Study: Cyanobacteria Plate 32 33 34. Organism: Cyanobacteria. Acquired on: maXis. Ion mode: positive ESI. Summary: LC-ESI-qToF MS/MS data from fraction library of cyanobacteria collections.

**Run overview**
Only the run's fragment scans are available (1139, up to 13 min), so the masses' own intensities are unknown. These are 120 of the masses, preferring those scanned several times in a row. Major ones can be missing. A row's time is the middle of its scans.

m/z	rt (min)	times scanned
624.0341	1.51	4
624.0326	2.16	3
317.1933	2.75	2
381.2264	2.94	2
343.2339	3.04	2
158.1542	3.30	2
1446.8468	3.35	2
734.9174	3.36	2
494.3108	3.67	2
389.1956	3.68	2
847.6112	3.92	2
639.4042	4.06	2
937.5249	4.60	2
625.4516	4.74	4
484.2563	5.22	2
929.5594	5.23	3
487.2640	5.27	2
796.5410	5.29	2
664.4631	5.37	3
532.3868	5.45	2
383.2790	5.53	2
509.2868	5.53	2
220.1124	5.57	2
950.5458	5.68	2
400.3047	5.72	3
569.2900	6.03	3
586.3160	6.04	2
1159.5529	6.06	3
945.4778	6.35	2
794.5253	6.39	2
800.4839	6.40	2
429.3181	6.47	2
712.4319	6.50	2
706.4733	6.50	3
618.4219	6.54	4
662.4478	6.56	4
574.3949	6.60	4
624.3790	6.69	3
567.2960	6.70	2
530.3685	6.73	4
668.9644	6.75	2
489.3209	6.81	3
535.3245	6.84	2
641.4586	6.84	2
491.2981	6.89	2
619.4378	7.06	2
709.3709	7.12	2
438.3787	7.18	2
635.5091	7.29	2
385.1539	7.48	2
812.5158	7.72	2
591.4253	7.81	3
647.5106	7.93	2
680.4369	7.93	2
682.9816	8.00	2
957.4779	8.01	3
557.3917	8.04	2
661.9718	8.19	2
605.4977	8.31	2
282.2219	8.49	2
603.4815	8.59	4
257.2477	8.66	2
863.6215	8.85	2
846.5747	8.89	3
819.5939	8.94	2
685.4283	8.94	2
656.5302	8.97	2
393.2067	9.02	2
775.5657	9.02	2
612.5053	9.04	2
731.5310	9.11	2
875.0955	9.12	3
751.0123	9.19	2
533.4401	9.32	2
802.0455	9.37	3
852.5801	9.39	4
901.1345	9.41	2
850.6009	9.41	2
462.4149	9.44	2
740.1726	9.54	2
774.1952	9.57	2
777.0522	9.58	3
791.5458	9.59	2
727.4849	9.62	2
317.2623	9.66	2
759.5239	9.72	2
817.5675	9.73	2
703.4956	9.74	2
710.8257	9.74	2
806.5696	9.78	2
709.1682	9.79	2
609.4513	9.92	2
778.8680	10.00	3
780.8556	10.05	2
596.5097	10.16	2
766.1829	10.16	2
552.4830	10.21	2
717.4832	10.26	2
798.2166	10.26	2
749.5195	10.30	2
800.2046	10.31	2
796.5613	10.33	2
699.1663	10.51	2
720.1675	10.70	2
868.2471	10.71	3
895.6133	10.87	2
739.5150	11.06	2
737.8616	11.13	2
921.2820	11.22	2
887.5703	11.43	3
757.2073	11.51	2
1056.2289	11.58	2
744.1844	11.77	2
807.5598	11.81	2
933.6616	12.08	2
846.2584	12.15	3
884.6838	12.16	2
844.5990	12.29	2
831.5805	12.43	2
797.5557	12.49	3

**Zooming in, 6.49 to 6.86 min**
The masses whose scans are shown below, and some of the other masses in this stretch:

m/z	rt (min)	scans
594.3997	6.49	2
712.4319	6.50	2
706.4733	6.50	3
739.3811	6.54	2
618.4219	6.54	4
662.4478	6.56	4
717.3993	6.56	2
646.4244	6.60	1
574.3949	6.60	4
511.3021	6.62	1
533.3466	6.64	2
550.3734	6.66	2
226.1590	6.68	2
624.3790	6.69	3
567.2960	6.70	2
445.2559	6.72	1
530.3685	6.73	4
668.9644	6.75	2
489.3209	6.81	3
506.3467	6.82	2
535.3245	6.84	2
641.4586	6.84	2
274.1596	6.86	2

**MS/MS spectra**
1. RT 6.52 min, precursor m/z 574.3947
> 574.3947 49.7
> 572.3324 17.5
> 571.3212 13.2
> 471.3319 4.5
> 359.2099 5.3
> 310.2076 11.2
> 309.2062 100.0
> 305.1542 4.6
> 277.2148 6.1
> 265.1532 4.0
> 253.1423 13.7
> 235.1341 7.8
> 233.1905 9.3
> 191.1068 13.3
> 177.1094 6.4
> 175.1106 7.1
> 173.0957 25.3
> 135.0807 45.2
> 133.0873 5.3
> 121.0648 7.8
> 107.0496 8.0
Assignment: By mass alone: 135.0807 C9H11O+, 107.0496 C7H7O+.

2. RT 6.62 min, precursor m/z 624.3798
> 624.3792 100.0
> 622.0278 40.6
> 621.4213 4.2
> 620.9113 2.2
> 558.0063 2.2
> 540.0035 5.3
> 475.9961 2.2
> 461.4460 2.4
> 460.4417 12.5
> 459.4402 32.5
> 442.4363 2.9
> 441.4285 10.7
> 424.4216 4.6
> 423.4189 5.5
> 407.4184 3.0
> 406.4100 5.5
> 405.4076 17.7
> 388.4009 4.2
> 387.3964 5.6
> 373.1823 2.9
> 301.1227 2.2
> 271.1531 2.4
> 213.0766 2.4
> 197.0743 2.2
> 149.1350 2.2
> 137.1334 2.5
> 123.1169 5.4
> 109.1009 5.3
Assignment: By mass alone: 137.1334 C10H17+, 123.1169 C9H15+, 109.1009 C8H13+.

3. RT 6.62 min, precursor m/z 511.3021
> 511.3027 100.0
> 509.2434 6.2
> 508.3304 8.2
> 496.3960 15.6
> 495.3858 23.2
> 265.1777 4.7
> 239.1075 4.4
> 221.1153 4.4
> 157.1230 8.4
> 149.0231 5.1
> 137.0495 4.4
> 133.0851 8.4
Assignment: The ion is C29H44NaO6+. Another ion of the same compound would help confirm this.

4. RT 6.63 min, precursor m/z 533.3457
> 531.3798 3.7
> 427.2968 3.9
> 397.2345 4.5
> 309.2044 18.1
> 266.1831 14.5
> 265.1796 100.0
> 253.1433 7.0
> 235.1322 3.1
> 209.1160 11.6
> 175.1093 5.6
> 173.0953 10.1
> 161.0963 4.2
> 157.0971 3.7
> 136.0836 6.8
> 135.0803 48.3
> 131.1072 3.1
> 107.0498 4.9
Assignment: [M+H]+ of C31H48O7; a weak lead is CCCCOCCOCC(O)COc1ccc(C(C)(C)c2ccc(OCC(O)COCCCC)cc2)cc1 or something close to it. Confidence 0.51. Likely class: Benzene and substituted derivatives.
Ranked candidates for C31H48O7 [M+H]+: CCCCOCCOCC(O)COc1ccc(C(C)(C)c2ccc(OCC(O)COCCCC)cc2)cc1 (35%) | CC(C)COCCOCC(O)COc1ccc(C(C)(C)c2ccc(OCC(O)COCC(C)C)cc2)cc1 (in silico) (3%) | not listed (62%)
Peak formulas, by exact mass: 309.2044 C18H29O4+ | 265.1796 C16H25O3+ | 253.1433 C14H21O4+ | 209.1160 C12H17O3+ | 173.0953 C12H13O+ | 161.0963 C11H13O+ | 135.0803 C9H11O+ | 107.0498 C7H7O+

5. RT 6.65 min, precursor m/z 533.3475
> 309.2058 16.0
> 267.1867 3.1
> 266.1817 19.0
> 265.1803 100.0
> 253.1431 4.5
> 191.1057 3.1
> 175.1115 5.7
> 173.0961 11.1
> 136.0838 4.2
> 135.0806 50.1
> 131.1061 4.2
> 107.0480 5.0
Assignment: Likely CCCCOCCOCC(O)COc1ccc(C(C)(C)c2ccc(OCC(O)COCCCC)cc2)cc1 (C31H48O7, [M+H]+). Confidence 0.72.
Ranked candidates for C31H48O7 [M+H]+: CCCCOCCOCC(O)COc1ccc(C(C)(C)c2ccc(OCC(O)COCCCC)cc2)cc1 (72%) | not listed (28%)
Peak formulas, by exact mass: 309.2058 C18H29O4+ | 265.1803 C16H25O3+ | 253.1431 C14H21O4+ | 175.1115 C12H15O+ | 173.0961 C12H13O+ | 135.0806 C9H11O+ | 131.1061 C7H15O2+ | 107.0480 C7H7O+

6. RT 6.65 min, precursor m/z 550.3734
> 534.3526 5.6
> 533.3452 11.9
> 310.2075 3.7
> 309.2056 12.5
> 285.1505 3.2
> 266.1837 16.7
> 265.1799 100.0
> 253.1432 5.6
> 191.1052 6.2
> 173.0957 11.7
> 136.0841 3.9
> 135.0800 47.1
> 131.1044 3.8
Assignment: Appears at about the same time as scan 5, and together they fit one molecule, C31H48O7, as [M+H]+ there and [M+NH4]+ here. [M+NH4]+ of C31H48O7; best candidate, uncertain: CCCCOCCOCC(O)COc1ccc(C(C)(C)c2ccc(OCC(O)COCCCC)cc2)cc1. Confidence 0.62.
Ranked candidates for C31H48O7 [M+NH4]+: CCCCOCCOCC(O)COc1ccc(C(C)(C)c2ccc(OCC(O)COCCCC)cc2)cc1 (62%) | CC(C)COCCOCC(O)COc1ccc(C(C)(C)c2ccc(OCC(O)COCC(C)C)cc2)cc1 (in silico) (3%) | not listed (35%)
Peak formulas, by exact mass: 533.3452 C31H49O7+ loss of NH3 | 309.2056 C18H29O4+ | 265.1799 C16H25O3+ | 253.1432 C14H21O4+ | 173.0957 C12H13O+ | 135.0800 C9H11O+

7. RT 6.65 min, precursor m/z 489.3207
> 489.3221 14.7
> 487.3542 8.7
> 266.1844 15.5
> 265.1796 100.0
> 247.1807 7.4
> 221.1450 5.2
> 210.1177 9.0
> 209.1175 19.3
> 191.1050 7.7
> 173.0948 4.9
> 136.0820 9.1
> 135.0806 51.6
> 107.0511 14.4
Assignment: Likely formula C29H44O6 ([M+H]+, ion C29H45O6+). Confidence 0.99.
Peak formulas, by exact mass: 489.3221 C29H45O6+ (precursor) | 265.1796 C16H25O3+ | 209.1175 C12H17O3+ | 173.0948 C12H13O+ | 135.0806 C9H11O+

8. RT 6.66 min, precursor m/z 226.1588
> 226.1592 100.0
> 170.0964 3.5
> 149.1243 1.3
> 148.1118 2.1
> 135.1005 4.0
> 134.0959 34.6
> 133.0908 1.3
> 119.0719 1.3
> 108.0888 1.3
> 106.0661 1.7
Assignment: The ion is C16H20N+. Confidence 1.00.
Peak formulas, by exact mass: 226.1592 C16H20N+ (precursor) | 170.0964 C12H12N+ loss of C4H8 | 148.1118 C10H14N+ loss of C6H6 | 134.0959 C9H12N+ loss of C7H8 | 106.0661 C7H8N+

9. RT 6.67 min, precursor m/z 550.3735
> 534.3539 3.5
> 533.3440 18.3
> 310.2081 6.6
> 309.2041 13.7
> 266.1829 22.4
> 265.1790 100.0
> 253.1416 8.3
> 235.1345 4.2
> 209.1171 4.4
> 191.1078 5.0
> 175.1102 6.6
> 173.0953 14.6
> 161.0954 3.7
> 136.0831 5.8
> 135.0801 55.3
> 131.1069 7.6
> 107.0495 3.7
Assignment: Appears at about the same time as scan 5, and together they fit one molecule, C31H48O7, as [M+H]+ there and [M+NH4]+ here. [M+NH4]+ of C31H48O7; best candidate, uncertain: CCCCOCCOCC(O)COc1ccc(C(C)(C)c2ccc(OCC(O)COCCCC)cc2)cc1. Confidence 0.62. Likely class: Benzene and substituted derivatives.
Ranked candidates for C31H48O7 [M+NH4]+: CCCCOCCOCC(O)COc1ccc(C(C)(C)c2ccc(OCC(O)COCCCC)cc2)cc1 (62%) | CC(C)COCCOCC(O)COc1ccc(C(C)(C)c2ccc(OCC(O)COCC(C)C)cc2)cc1 (in silico) (3%) | not listed (35%)
Peak formulas, by exact mass: 533.3440 C31H49O7+ loss of NH3 | 309.2041 C18H29O4+ | 265.1790 C16H25O3+ | 253.1416 C14H21O4+ | 209.1171 C12H17O3+ | 191.1078 C12H15O2+ | 173.0953 C12H13O+ | 135.0801 C9H11O+ | 131.1069 C7H15O2+

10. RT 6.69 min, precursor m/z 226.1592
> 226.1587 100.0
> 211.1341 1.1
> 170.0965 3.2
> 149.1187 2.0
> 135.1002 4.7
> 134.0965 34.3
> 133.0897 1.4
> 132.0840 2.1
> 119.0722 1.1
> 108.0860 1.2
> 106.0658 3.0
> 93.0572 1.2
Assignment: The ion is C16H20N+. Confidence 0.92.
Peak formulas, by exact mass: 226.1587 C16H20N+ (precursor) | 170.0965 C12H12N+ loss of C4H8 | 134.0965 C9H12N+ loss of C7H8 | 106.0658 C7H8N+

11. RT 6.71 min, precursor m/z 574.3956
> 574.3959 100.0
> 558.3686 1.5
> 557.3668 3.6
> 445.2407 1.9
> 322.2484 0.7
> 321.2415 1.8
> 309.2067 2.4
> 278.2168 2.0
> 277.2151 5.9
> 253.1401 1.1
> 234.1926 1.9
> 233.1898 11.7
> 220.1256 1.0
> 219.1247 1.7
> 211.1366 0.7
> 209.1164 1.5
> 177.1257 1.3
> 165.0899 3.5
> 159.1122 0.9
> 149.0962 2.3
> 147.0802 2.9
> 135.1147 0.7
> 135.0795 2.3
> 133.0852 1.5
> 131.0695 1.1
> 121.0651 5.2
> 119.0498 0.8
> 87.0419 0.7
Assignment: Tentative composition C30H56NO9+. Confidence 0.51.
Peak formulas, by exact mass: 574.3959 C30H56NO9+ (precursor) | 557.3668 C30H53O9+ loss of NH3 | 445.2407 C22H37O9+ | 321.2415 C20H33O3+ | 309.2067 C18H29O4+ | 277.2151 C18H29O2+ | 233.1898 C16H25O+ | 219.1247 C13H17NO2+• | 209.1164 C12H17O3+ | 165.0899 C10H13O2+ | 149.0962 C10H13O+ | 147.0802 C10H11O+ | 135.0795 C9H11O+ | 133.0852 C6H13O3+ | 131.0695 C6H11O3+ | 121.0651 C8H9O+ | 119.0498 C8H7O+

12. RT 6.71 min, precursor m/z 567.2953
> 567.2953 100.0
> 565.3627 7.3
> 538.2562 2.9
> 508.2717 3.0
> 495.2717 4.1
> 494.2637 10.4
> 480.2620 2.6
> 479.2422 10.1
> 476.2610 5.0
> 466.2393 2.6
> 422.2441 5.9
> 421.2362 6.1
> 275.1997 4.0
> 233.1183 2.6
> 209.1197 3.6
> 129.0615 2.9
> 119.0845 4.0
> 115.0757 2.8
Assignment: Likely formula C34H38N4O4 ([M+H]+, ion C34H39N4O4+). A better scan would help confirm this. Confidence 0.76.
Peak formulas, by exact mass: 567.2953 C34H39N4O4+ (precursor) | 538.2562 C32H34N4O4+• | 508.2717 C33H36N2O3+• | 480.2620 C31H34N3O2+ loss of C3H5NO2 | 479.2422 C30H31N4O2+ loss of C4H8O2 | 476.2610 C33H34NO2+ loss of CH5N3O2 | 466.2393 C31H32NO3+ | 422.2441 C25H32N3O3+ | 275.1997 C18H27O2+ | 233.1183 C14H17O3+ | 209.1197 C15H15N+• | 119.0845 C9H11+ | 115.0757 C6H11O2+

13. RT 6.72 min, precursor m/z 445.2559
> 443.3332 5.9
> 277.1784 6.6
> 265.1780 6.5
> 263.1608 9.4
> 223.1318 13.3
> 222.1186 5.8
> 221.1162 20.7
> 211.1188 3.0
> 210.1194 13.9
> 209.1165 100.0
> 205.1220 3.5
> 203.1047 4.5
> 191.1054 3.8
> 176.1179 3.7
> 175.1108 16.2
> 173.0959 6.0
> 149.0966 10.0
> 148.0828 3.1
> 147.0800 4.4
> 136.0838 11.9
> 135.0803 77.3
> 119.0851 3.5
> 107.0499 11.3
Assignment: Tentative composition C26H37O6+. Confidence 0.71.
Peak formulas, by exact mass: 277.1784 C17H25O3+ | 265.1780 C16H25O3+ | 223.1318 C13H19O3+ | 221.1162 C13H17O3+ | 209.1165 C12H17O3+ | 175.1108 C12H15O+ | 173.0959 C12H13O+ | 149.0966 C10H13O+ | 147.0800 C10H11O+ | 135.0803 C9H11O+ | 107.0499 C7H7O+

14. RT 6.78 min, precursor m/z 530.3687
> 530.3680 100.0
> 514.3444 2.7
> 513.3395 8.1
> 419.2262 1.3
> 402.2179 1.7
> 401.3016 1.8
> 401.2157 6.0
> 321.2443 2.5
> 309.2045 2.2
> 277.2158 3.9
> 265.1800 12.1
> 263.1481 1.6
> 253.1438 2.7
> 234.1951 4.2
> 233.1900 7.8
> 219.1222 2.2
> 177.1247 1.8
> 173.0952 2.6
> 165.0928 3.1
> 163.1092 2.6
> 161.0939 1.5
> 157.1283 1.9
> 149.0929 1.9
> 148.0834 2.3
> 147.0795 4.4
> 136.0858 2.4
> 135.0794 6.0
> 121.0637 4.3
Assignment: Precursor loses NH3 to 513.3395. Tentative formulas, best first: C26H53NNaO8+ 0.09.

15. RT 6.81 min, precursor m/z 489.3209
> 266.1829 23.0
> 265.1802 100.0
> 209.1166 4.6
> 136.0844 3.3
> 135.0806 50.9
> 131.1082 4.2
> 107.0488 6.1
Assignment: The ion is C29H45O6+. Confidence 0.99. Likely class: Benzene and substituted derivatives.
Peak formulas, by exact mass: 265.1802 C16H25O3+ | 209.1166 C12H17O3+ | 135.0806 C9H11O+ | 107.0488 C7H7O+

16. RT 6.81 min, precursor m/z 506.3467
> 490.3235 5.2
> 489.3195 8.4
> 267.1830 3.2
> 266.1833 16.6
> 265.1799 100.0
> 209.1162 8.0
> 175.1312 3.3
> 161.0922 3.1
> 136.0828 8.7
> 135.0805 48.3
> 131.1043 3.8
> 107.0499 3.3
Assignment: Comes out with scan 7, and together they fit one molecule, C29H44O6, as [M+H]+ there and [M+NH4]+ here. That would make the ion C29H48NO6+.
Peak formulas, by exact mass: 489.3195 C29H45O6+ loss of NH3 | 265.1799 C16H25O3+ | 209.1162 C12H17O3+ | 135.0805 C9H11O+

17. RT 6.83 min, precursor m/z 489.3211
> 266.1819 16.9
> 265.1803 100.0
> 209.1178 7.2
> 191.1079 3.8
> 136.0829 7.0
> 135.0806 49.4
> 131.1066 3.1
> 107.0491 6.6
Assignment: The ion is C29H45O6+. Confidence 0.99.
Peak formulas, by exact mass: 265.1803 C16H25O3+ | 209.1178 C12H17O3+ | 135.0806 C9H11O+ | 107.0491 C7H7O+

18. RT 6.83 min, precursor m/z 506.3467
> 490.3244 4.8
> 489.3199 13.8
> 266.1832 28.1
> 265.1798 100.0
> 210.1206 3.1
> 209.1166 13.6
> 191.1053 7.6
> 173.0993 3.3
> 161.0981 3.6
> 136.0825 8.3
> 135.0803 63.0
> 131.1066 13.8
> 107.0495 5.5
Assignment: Elutes with scan 7, and the two masses fit one molecule, C29H44O6, as [M+H]+ there and [M+NH4]+ here. That would make the ion C29H48NO6+.
Peak formulas, by exact mass: 489.3199 C29H45O6+ loss of NH3 | 265.1798 C16H25O3+ | 209.1166 C12H17O3+ | 191.1053 C12H15O2+ | 135.0803 C9H11O+ | 131.1066 C7H15O2+ | 107.0495 C7H7O+

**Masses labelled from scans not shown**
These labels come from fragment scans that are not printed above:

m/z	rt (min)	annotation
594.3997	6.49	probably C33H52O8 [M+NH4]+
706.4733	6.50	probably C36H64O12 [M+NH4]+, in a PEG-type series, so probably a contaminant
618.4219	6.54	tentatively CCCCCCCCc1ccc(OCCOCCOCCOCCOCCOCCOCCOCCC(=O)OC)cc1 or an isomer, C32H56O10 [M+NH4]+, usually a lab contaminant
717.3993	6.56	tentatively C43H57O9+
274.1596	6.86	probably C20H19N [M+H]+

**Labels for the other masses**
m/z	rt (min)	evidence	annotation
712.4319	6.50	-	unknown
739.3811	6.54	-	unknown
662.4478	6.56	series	likely a PEG-type polymer or detergent, in a series with steps of C2H4O
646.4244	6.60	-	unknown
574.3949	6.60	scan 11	tentatively C30H56NO9+, in a PEG-type series, so probably a contaminant
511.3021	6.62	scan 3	probably C29H44NaO6+
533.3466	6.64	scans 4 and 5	likely CCCCOCCOCC(O)COc1ccc(C(C)(C)c2ccc(OCC(O)COCCCC)cc2)cc1, C31H48O7 [M+H]+, usually a lab contaminant
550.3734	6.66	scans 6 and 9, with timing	probably [M+NH4]+ of the molecule that gives 533.3466 (C31H48O7), usually a lab contaminant
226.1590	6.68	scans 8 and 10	C16H20N+
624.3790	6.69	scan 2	unknown
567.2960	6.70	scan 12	probably C34H38N4O4 [M+H]+
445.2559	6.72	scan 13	tentatively C26H37O6+
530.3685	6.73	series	likely a PEG-type polymer or detergent, in a series with steps of C2H4O
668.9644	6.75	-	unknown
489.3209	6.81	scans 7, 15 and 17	probably C29H44O6 [M+H]+
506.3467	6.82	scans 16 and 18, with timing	probably [M+NH4]+ of the molecule that gives 489.3209 (C29H44O6)
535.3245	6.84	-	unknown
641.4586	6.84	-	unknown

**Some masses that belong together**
- At 6.64 min, 2 masses probably come from one molecule, likely CCCCOCCOCC(O)COc1ccc(C(C)(C)c2ccc(OCC(O)COCCCC)cc2)cc1 (C31H48O7), usually a lab contaminant: 533.3466 [M+H]+ and 550.3734 [M+NH4]+.
- At 6.81 min, 2 masses probably come from one molecule, C29H44O6: 489.3209 [M+H]+ and 506.3467 [M+NH4]+.